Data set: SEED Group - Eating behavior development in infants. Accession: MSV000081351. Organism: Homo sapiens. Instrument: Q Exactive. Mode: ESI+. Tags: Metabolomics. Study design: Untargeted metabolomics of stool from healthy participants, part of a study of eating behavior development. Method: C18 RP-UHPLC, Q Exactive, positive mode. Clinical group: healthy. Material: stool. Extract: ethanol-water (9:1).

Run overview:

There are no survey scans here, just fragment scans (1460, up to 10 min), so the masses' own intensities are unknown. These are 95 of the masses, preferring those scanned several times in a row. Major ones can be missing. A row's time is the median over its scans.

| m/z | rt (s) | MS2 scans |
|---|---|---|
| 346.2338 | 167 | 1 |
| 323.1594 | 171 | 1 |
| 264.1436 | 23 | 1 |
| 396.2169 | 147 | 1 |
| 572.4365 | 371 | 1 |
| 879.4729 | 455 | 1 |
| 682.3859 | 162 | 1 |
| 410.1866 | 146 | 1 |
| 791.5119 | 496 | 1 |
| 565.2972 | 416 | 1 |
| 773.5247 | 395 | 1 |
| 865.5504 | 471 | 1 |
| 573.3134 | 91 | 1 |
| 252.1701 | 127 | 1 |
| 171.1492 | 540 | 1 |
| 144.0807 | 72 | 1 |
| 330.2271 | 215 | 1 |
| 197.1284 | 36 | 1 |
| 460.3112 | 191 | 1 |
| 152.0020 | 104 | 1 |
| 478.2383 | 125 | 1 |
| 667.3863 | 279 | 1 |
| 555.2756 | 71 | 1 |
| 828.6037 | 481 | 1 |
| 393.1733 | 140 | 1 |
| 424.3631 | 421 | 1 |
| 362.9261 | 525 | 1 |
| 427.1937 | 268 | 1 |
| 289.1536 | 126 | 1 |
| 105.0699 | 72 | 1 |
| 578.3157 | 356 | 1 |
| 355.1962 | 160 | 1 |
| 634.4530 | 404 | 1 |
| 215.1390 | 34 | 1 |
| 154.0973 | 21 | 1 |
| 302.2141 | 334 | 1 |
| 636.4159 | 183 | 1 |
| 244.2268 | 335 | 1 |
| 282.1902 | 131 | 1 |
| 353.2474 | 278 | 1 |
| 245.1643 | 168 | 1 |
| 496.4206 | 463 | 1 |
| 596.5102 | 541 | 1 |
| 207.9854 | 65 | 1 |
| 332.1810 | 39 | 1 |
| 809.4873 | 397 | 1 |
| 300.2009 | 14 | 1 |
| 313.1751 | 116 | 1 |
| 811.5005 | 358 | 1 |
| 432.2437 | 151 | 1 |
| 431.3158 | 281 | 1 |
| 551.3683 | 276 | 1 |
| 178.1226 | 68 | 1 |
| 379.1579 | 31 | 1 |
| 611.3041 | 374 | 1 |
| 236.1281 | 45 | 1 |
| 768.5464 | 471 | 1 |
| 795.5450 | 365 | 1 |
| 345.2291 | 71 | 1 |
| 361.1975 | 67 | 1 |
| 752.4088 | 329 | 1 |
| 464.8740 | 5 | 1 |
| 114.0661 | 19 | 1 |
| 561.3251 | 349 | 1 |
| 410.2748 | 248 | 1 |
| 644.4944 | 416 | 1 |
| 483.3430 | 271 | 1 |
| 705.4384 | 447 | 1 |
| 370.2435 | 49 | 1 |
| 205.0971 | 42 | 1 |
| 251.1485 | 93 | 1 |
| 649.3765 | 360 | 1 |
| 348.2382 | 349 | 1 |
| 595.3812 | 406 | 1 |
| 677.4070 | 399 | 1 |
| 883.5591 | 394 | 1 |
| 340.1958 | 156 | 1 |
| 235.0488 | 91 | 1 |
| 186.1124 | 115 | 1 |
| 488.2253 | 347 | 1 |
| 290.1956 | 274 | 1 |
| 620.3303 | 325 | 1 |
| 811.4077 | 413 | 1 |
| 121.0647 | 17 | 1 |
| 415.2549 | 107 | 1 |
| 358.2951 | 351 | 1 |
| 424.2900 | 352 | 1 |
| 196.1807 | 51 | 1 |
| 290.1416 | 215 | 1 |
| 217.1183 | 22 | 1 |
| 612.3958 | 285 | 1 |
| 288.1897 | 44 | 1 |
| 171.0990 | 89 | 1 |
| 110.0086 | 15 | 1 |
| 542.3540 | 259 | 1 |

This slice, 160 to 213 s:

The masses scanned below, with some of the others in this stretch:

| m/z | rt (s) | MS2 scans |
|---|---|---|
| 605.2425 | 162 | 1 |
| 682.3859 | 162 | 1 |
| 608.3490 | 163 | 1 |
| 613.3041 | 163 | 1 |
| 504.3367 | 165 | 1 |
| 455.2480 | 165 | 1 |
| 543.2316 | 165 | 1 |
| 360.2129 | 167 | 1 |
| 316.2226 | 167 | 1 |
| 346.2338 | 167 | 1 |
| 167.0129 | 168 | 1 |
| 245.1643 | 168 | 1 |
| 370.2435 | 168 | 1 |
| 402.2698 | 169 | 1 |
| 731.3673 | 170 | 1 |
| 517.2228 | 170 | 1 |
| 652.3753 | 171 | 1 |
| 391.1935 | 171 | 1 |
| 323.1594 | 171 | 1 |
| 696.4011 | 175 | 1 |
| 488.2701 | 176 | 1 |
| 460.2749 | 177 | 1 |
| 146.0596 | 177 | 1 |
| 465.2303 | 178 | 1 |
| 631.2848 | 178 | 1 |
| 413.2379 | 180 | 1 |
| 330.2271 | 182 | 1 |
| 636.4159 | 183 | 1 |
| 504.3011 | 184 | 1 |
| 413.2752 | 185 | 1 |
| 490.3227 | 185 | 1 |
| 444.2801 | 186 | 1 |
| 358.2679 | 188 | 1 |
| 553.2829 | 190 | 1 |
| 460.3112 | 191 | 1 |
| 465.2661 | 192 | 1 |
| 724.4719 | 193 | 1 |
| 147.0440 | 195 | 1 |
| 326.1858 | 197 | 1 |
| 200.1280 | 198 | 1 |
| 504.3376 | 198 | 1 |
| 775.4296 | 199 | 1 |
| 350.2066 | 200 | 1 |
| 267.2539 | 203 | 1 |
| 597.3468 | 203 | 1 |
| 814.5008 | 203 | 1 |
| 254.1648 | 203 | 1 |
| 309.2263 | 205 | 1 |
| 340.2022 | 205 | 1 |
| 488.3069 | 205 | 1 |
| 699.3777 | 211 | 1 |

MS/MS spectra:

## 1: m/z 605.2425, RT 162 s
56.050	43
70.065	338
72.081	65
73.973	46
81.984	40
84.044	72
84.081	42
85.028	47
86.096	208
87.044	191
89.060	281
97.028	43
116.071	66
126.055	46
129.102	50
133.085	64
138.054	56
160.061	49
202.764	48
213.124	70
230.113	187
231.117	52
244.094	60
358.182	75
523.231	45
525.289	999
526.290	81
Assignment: Small ions: 116.071 C5H10NO2+, 89.060 C4H9O2+, 87.044 C4H7O2+, 86.096 C5H12N+, 84.044 C4H6NO+, 72.081 C4H10N+, 70.065 C4H8N+. Commonly read as 89.060 (polyethylene glycol unit), 86.096 (leucine or isoleucine immonium), 70.065 (proline immonium), though other structures fit. Formula: undetermined. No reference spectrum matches.

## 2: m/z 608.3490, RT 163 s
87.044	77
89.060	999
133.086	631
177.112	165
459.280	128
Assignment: Ion C25H54NO15+, likely [M+NH4]+ of C25H50O15; structure open. Estimated probability 0.93. Class: Organooxygen compounds.
Possible structures for C25H50O15 [M+NH4]+ (probability): 0.13 OCCOCCOCCOCCOCCOCCOCCOCCOCCOCCOC1OCC(O)C(O)C1O (in silico); 0.06 OCCOCCOCCOCCOCCOCCOCCOCCOCCOCCOC1OC(CO)C(O)C1O (in silico); 0.04 O=C(O)OCCOCCOCCOCCOCCOCCOCCOCCOCCOCCOCCOCCO; 0.77 not listed
Peak assignments: 459.280 C20H43O11+; 177.112 C8H17O4+; 89.060 C4H9O2+; 87.044 C4H7O2+

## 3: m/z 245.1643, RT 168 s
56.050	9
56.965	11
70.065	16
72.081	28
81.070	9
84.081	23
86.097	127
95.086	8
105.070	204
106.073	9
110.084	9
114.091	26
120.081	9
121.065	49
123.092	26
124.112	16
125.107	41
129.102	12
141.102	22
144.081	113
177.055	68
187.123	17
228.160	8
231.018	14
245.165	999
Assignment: Ion formula probably C15H21N2O+. Estimated probability 0.59.
Peak assignments: 245.165 precursor; 187.123 C12H15N2+ loss of C3H6O; 144.081 C10H10N+; 141.102 C7H13N2O+; 129.102 C6H13N2O+; 125.107 C7H13N2+; 124.112 C8H14N+; 123.092 C7H11N2+; 121.065 C8H9O+; 120.081 C8H10N+; 114.091 C6H12NO+; 105.070 C8H9+; 95.086 C7H11+; 86.097 C5H12N+; 84.081 C5H10N+; 81.070 C6H9+; 72.081 C4H10N+; 70.065 C4H8N+; 56.050 C3H6N+

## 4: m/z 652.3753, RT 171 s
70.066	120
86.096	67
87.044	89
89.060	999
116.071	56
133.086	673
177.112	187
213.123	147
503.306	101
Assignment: Ion C27H58NO16+, likely [M+NH4]+ of C27H54O16; structure open. Estimated probability 0.93. Class: Organooxygen compounds.
Possible structures for C27H54O16 [M+NH4]+ (probability): 0.13 OCCOCCOCCOCCOCCOCCOCCOCCOCCOCCOCCOC1OCC(O)C(O)C1O (in silico); 0.03 OCCOCCOCCOCCOCCOCCOCCOCCOCCOCCOCCOC1OC(CO)C(O)C1O (in silico); 0.03 COC(=O)C(O)C(O)COCCOCCOCCOCCOCCOCCOCCOCCOCCOCCOCCO (in silico); 0.81 not listed
Peak assignments: 503.306 C22H47O12+; 177.112 C8H17O4+; 89.060 C4H9O2+; 87.044 C4H7O2+

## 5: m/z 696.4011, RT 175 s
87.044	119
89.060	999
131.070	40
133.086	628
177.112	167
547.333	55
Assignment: Ion C29H62NO17+, likely [M+NH4]+ of C29H58O17; structure open. Estimated probability 0.96.
Possible structures for C29H58O17 [M+NH4]+ (probability): 0.14 OCCOCCOCCOCCOCCOCCOCCOCCOCCOCCOCCOCCOC1OCC(O)C(O)C1O (in silico); 0.04 OCCOCCOCCOCCOCCOCCOCCOCCOCCOCCOCCOCCOC1OC(CO)C(O)C1O (in silico); 0.82 not listed
Peak assignments: 547.333 C24H51O13+; 177.112 C8H17O4+; 131.070 C6H11O3+; 89.060 C4H9O2+; 87.044 C4H7O2+

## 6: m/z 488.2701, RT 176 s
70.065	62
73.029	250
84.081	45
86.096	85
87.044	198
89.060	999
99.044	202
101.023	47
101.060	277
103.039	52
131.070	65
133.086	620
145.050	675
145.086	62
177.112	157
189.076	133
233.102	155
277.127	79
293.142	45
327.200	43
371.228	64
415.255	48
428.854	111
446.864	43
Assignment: Ion C20H42NO12+, likely [M+NH4]+ of C20H38O12; structure open. Estimated probability 0.98.
Possible structures for C20H38O12 [M+NH4]+ (probability): 0.19 O=C(O)CCC(=O)OCCOCCOCCOCCOCCOCCOCCOCCO (in silico); 0.81 not listed
Peak assignments: 415.255 C18H39O10+ loss of C2H3NO2; 371.228 C16H35O9+; 327.200 C14H31O8+; 233.102 C10H17O6+; 189.076 C8H13O5+; 177.112 C8H17O4+; 145.086 C7H13O3+; 145.050 C6H9O4+; 131.070 C6H11O3+; 103.039 C4H7O3+; 101.060 C5H9O2+; 101.023 C4H5O3+; 99.044 C5H7O2+; 89.060 C4H9O2+; 87.044 C4H7O2+; 73.029 C3H5O2+

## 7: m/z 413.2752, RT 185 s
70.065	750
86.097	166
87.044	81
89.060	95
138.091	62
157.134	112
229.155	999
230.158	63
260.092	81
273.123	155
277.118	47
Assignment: Ion C20H37N4O5+, likely [M+H]+ of C20H36N4O5; structure open. Estimated probability 0.96. Class: Polypeptides.
Peak assignments: 229.155 C11H21N2O3+; 157.134 C8H17N2O+; 138.091 C8H12NO+; 87.044 C4H7O2+; 86.097 C5H12N+; 70.065 C4H8N+

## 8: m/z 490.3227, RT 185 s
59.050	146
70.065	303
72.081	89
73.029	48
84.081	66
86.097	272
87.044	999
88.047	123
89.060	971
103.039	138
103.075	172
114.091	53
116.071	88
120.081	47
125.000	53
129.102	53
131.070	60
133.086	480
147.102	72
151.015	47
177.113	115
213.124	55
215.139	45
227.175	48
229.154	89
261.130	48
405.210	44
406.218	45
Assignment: Composition C21H48NO11+; not identified further. Estimated probability 0.96. Class: Organooxygen compounds.
Peak assignments: 177.113 C8H17O4+; 147.102 C7H15O3+; 131.070 C6H11O3+; 103.075 C5H11O2+; 103.039 C4H7O3+; 89.060 C4H9O2+; 87.044 C4H7O2+; 73.029 C3H5O2+; 59.050 C3H7O+

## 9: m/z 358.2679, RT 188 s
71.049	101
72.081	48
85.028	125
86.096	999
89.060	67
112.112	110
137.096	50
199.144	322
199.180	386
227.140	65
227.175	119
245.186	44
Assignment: Ion C18H36N3O4+, likely [M+H]+ of C18H35N3O4; structure open. Estimated probability 0.96.
Possible structures for C18H35N3O4 [M+H]+ (probability): 0.13 Leu-leu-leu, CC(C)CC(N)C(=O)NC(CC(C)C)C(=O)NC(CC(C)C)C(=O)O; 0.87 not listed
Peak assignments: 245.186 C12H25N2O3+; 227.175 C12H23N2O2+; 227.140 C11H19N2O3+; 199.180 C11H23N2O+; 199.144 C10H19N2O2+; 137.096 C9H13O+; 112.112 C7H14N+; 86.096 C5H12N+; 85.028 C4H5O2+; 72.081 C4H10N+; 71.049 C4H7O+

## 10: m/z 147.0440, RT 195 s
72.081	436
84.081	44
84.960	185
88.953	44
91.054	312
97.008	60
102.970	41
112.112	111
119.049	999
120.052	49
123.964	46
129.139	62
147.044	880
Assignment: Composition C9H7O2+; not identified further. Estimated probability 1.00.
Peak assignments: 147.044 precursor; 119.049 C8H7O+ loss of CO; 91.054 C7H7+ loss of C2O2

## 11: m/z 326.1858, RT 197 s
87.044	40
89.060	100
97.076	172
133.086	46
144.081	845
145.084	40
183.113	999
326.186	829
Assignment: Ion C19H24N3O2+, likely [M+H]+ of C19H23N3O2; structure open. Estimated probability 0.75.
Peak assignments: 326.186 precursor; 183.113 C9H15N2O2+; 144.081 C10H10N+; 97.076 C5H9N2+; 87.044 C4H7O2+

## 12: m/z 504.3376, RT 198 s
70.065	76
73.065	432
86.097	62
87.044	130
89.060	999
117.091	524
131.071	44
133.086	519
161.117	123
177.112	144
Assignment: Composition C22H50NO11+; not identified further. Estimated probability 0.99.
Peak assignments: 177.112 C8H17O4+; 161.117 C8H17O3+; 131.071 C6H11O3+; 117.091 C6H13O2+; 89.060 C4H9O2+; 87.044 C4H7O2+; 73.065 C4H9O+

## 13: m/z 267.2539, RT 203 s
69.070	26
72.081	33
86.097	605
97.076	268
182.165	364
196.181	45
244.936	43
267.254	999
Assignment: Ion C15H31N4+, likely [M+H]+ of C15H30N4; structure open. Estimated probability 0.76.
Peak assignments: 267.254 precursor; 196.181 C11H22N3+ loss of C4H9N; 182.165 C10H20N3+ loss of C5H11N; 97.076 C5H9N2+; 86.097 C5H12N+; 72.081 C4H10N+; 69.070 C5H9+

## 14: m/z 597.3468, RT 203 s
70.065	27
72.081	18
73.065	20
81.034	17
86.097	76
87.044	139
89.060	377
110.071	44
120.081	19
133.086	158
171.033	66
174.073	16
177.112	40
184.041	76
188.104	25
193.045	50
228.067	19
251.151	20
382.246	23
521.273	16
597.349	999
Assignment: Small ions: 120.081 C8H10N+, 110.071 C5H8N3+, 89.060 C4H9O2+, 87.044 C4H7O2+, 86.097 C5H12N+, 73.065 C4H9O+, 70.065 C4H8N+. Commonly read as 89.060 (polyethylene glycol unit), 86.097 (leucine or isoleucine immonium), though other structures fit. Formula: undetermined. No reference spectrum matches.

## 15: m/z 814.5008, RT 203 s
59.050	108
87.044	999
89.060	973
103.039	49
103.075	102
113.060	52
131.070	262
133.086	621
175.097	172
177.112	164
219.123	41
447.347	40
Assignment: Ion C35H76NO19+, likely [M+NH4]+ of C35H72O19; structure open. This scan alone may not settle the call. Estimated probability 0.84.
Possible structures for C35H72O19 [M+NH4]+ (probability): 0.06 OCCOCCOCCOCCOCCOCCOCCOCCOCCOCCOCCOCCOCCOCCOCCOCCOCC(O)CO (in silico); 0.04 OCCOCCOCCOCCOCC(COCCOCCOCCO)(COCCOCCOCCOCCO)COCCOCCOCCOCCO; 0.90 not listed
Peak assignments: 447.347 C28H47O4+; 219.123 C10H19O5+; 177.112 C8H17O4+; 175.097 C8H15O4+; 131.070 C6H11O3+; 113.060 C6H9O2+; 103.075 C5H11O2+; 103.039 C4H7O3+; 89.060 C4H9O2+; 87.044 C4H7O2+; 59.050 C3H7O+

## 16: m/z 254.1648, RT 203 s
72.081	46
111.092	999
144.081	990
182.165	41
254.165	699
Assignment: Ion C16H20N3+, likely [M+H]+ of C16H19N3; structure open. Estimated probability 0.74.
Peak assignments: 254.165 precursor; 144.081 C10H10N+; 111.092 C6H11N2+; 72.081 C4H10N+

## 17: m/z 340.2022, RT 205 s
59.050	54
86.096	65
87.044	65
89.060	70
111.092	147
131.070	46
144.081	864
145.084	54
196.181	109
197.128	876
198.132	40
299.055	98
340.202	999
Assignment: Composition C20H26N3O2+; not identified further. Estimated probability 0.97.
Peak assignments: 340.202 precursor; 197.128 C10H17N2O2+; 144.081 C10H10N+; 111.092 C6H11N2+; 87.044 C4H7O2+; 86.096 C5H12N+; 59.050 C3H7O+

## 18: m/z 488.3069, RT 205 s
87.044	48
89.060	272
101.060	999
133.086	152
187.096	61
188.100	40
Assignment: Ion C21H46NO11+, likely [M+NH4]+ of C21H42O11; structure open. Estimated probability 0.93.
Peak assignments: 187.096 C9H15O4+; 101.060 C5H9O2+; 89.060 C4H9O2+; 87.044 C4H7O2+

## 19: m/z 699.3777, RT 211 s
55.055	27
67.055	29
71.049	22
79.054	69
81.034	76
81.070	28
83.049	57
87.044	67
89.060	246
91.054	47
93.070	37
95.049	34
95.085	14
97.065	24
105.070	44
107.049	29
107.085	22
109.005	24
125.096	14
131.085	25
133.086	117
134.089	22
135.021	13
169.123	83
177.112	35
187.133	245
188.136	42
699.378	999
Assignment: Ion C30H60NaO16+, likely [M+Na]+ of C30H60O16; structure open. This ion alone may not settle the call. Estimated probability 0.91.
Peak assignments: 699.378 precursor; 187.133 C10H19O3+; 177.112 C8H17O4+; 169.123 C10H17O2+; 131.085 C10H11+; 125.096 C8H13O+; 107.085 C8H11+; 107.049 C7H7O+; 105.070 C8H9+; 97.065 C6H9O+; 95.085 C7H11+; 95.049 C6H7O+; 93.070 C7H9+; 91.054 C7H7+; 89.060 C4H9O2+; 87.044 C4H7O2+; 83.049 C5H7O+; 81.070 C6H9+; 81.034 C5H5O+; 79.054 C6H7+; 71.049 C4H7O+; 67.055 C5H7+; 55.055 C4H7+

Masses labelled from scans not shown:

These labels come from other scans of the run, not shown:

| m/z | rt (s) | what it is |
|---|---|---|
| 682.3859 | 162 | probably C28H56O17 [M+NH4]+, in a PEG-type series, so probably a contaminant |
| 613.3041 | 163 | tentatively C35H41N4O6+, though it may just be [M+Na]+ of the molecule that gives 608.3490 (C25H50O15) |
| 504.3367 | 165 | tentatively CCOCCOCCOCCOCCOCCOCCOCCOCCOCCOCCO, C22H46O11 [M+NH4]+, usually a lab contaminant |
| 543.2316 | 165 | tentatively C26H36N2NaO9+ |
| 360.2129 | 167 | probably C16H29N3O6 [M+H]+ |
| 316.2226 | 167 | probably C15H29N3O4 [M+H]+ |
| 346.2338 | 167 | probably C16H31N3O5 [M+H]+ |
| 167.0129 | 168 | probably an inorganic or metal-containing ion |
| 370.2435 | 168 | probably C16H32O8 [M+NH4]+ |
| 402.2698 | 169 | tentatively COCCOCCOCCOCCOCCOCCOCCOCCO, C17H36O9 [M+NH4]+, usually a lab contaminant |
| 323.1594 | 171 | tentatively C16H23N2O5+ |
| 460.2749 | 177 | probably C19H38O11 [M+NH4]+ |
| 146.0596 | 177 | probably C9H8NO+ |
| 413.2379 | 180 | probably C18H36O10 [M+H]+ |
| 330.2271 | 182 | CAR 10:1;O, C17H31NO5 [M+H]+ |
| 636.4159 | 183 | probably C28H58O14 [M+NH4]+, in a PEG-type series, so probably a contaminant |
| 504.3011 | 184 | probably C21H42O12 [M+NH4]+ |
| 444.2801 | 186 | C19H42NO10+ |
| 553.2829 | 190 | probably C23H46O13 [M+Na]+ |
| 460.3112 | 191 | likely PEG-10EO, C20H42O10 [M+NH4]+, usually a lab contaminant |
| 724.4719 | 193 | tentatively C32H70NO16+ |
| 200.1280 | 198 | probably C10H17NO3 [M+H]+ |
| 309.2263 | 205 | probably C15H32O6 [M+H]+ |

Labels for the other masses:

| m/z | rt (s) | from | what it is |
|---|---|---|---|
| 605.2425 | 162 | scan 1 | not assigned |
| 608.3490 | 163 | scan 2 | probably C25H50O15 [M+NH4]+ |
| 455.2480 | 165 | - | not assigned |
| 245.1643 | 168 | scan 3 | tentatively C15H21N2O+ |
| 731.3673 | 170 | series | likely an ethoxylated polymer, one of a series 44.026 Da apart in neutral mass |
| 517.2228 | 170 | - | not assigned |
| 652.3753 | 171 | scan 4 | probably C27H54O16 [M+NH4]+ |
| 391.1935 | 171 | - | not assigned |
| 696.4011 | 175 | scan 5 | probably C29H58O17 [M+NH4]+ |
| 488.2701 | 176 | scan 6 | probably C20H38O12 [M+NH4]+ |
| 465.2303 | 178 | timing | probably [M+Na]+ of the molecule that gives 460.2749 (C19H38O11) |
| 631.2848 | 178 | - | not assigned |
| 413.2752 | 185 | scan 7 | probably C20H36N4O5 [M+H]+ |
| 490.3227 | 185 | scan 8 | C21H48NO11+, in a PEG-type series, so probably a contaminant |
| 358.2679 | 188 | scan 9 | probably C18H35N3O4 [M+H]+ |
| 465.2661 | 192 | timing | probably [M+Na]+ of the molecule that gives 460.3112 (likely PEG-10EO), usually a lab contaminant |
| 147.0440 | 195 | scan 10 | C9H7O2+ |
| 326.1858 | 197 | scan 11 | probably C19H23N3O2 [M+H]+ |
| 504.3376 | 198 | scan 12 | C22H50NO11+ |
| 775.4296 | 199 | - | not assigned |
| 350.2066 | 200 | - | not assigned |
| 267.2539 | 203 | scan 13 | probably C15H30N4 [M+H]+ |
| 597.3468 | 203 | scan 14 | not assigned |
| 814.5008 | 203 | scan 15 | probably C35H72O19 [M+NH4]+ |
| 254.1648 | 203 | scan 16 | probably C16H19N3 [M+H]+ |
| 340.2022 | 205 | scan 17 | C20H26N3O2+ |
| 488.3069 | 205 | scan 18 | probably C21H42O11 [M+NH4]+ |
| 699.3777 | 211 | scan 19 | probably C30H60O16 [M+Na]+ |

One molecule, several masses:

- At 177 s, 2 masses probably come from one molecule, C19H38O11: 460.2749 [M+NH4]+ and 465.2303 [M+Na]+.
- At 191 s, 2 masses probably come from one molecule, likely PEG-10EO (C20H42O10), usually a lab contaminant: 460.3112 [M+NH4]+ and 465.2661 [M+Na]+.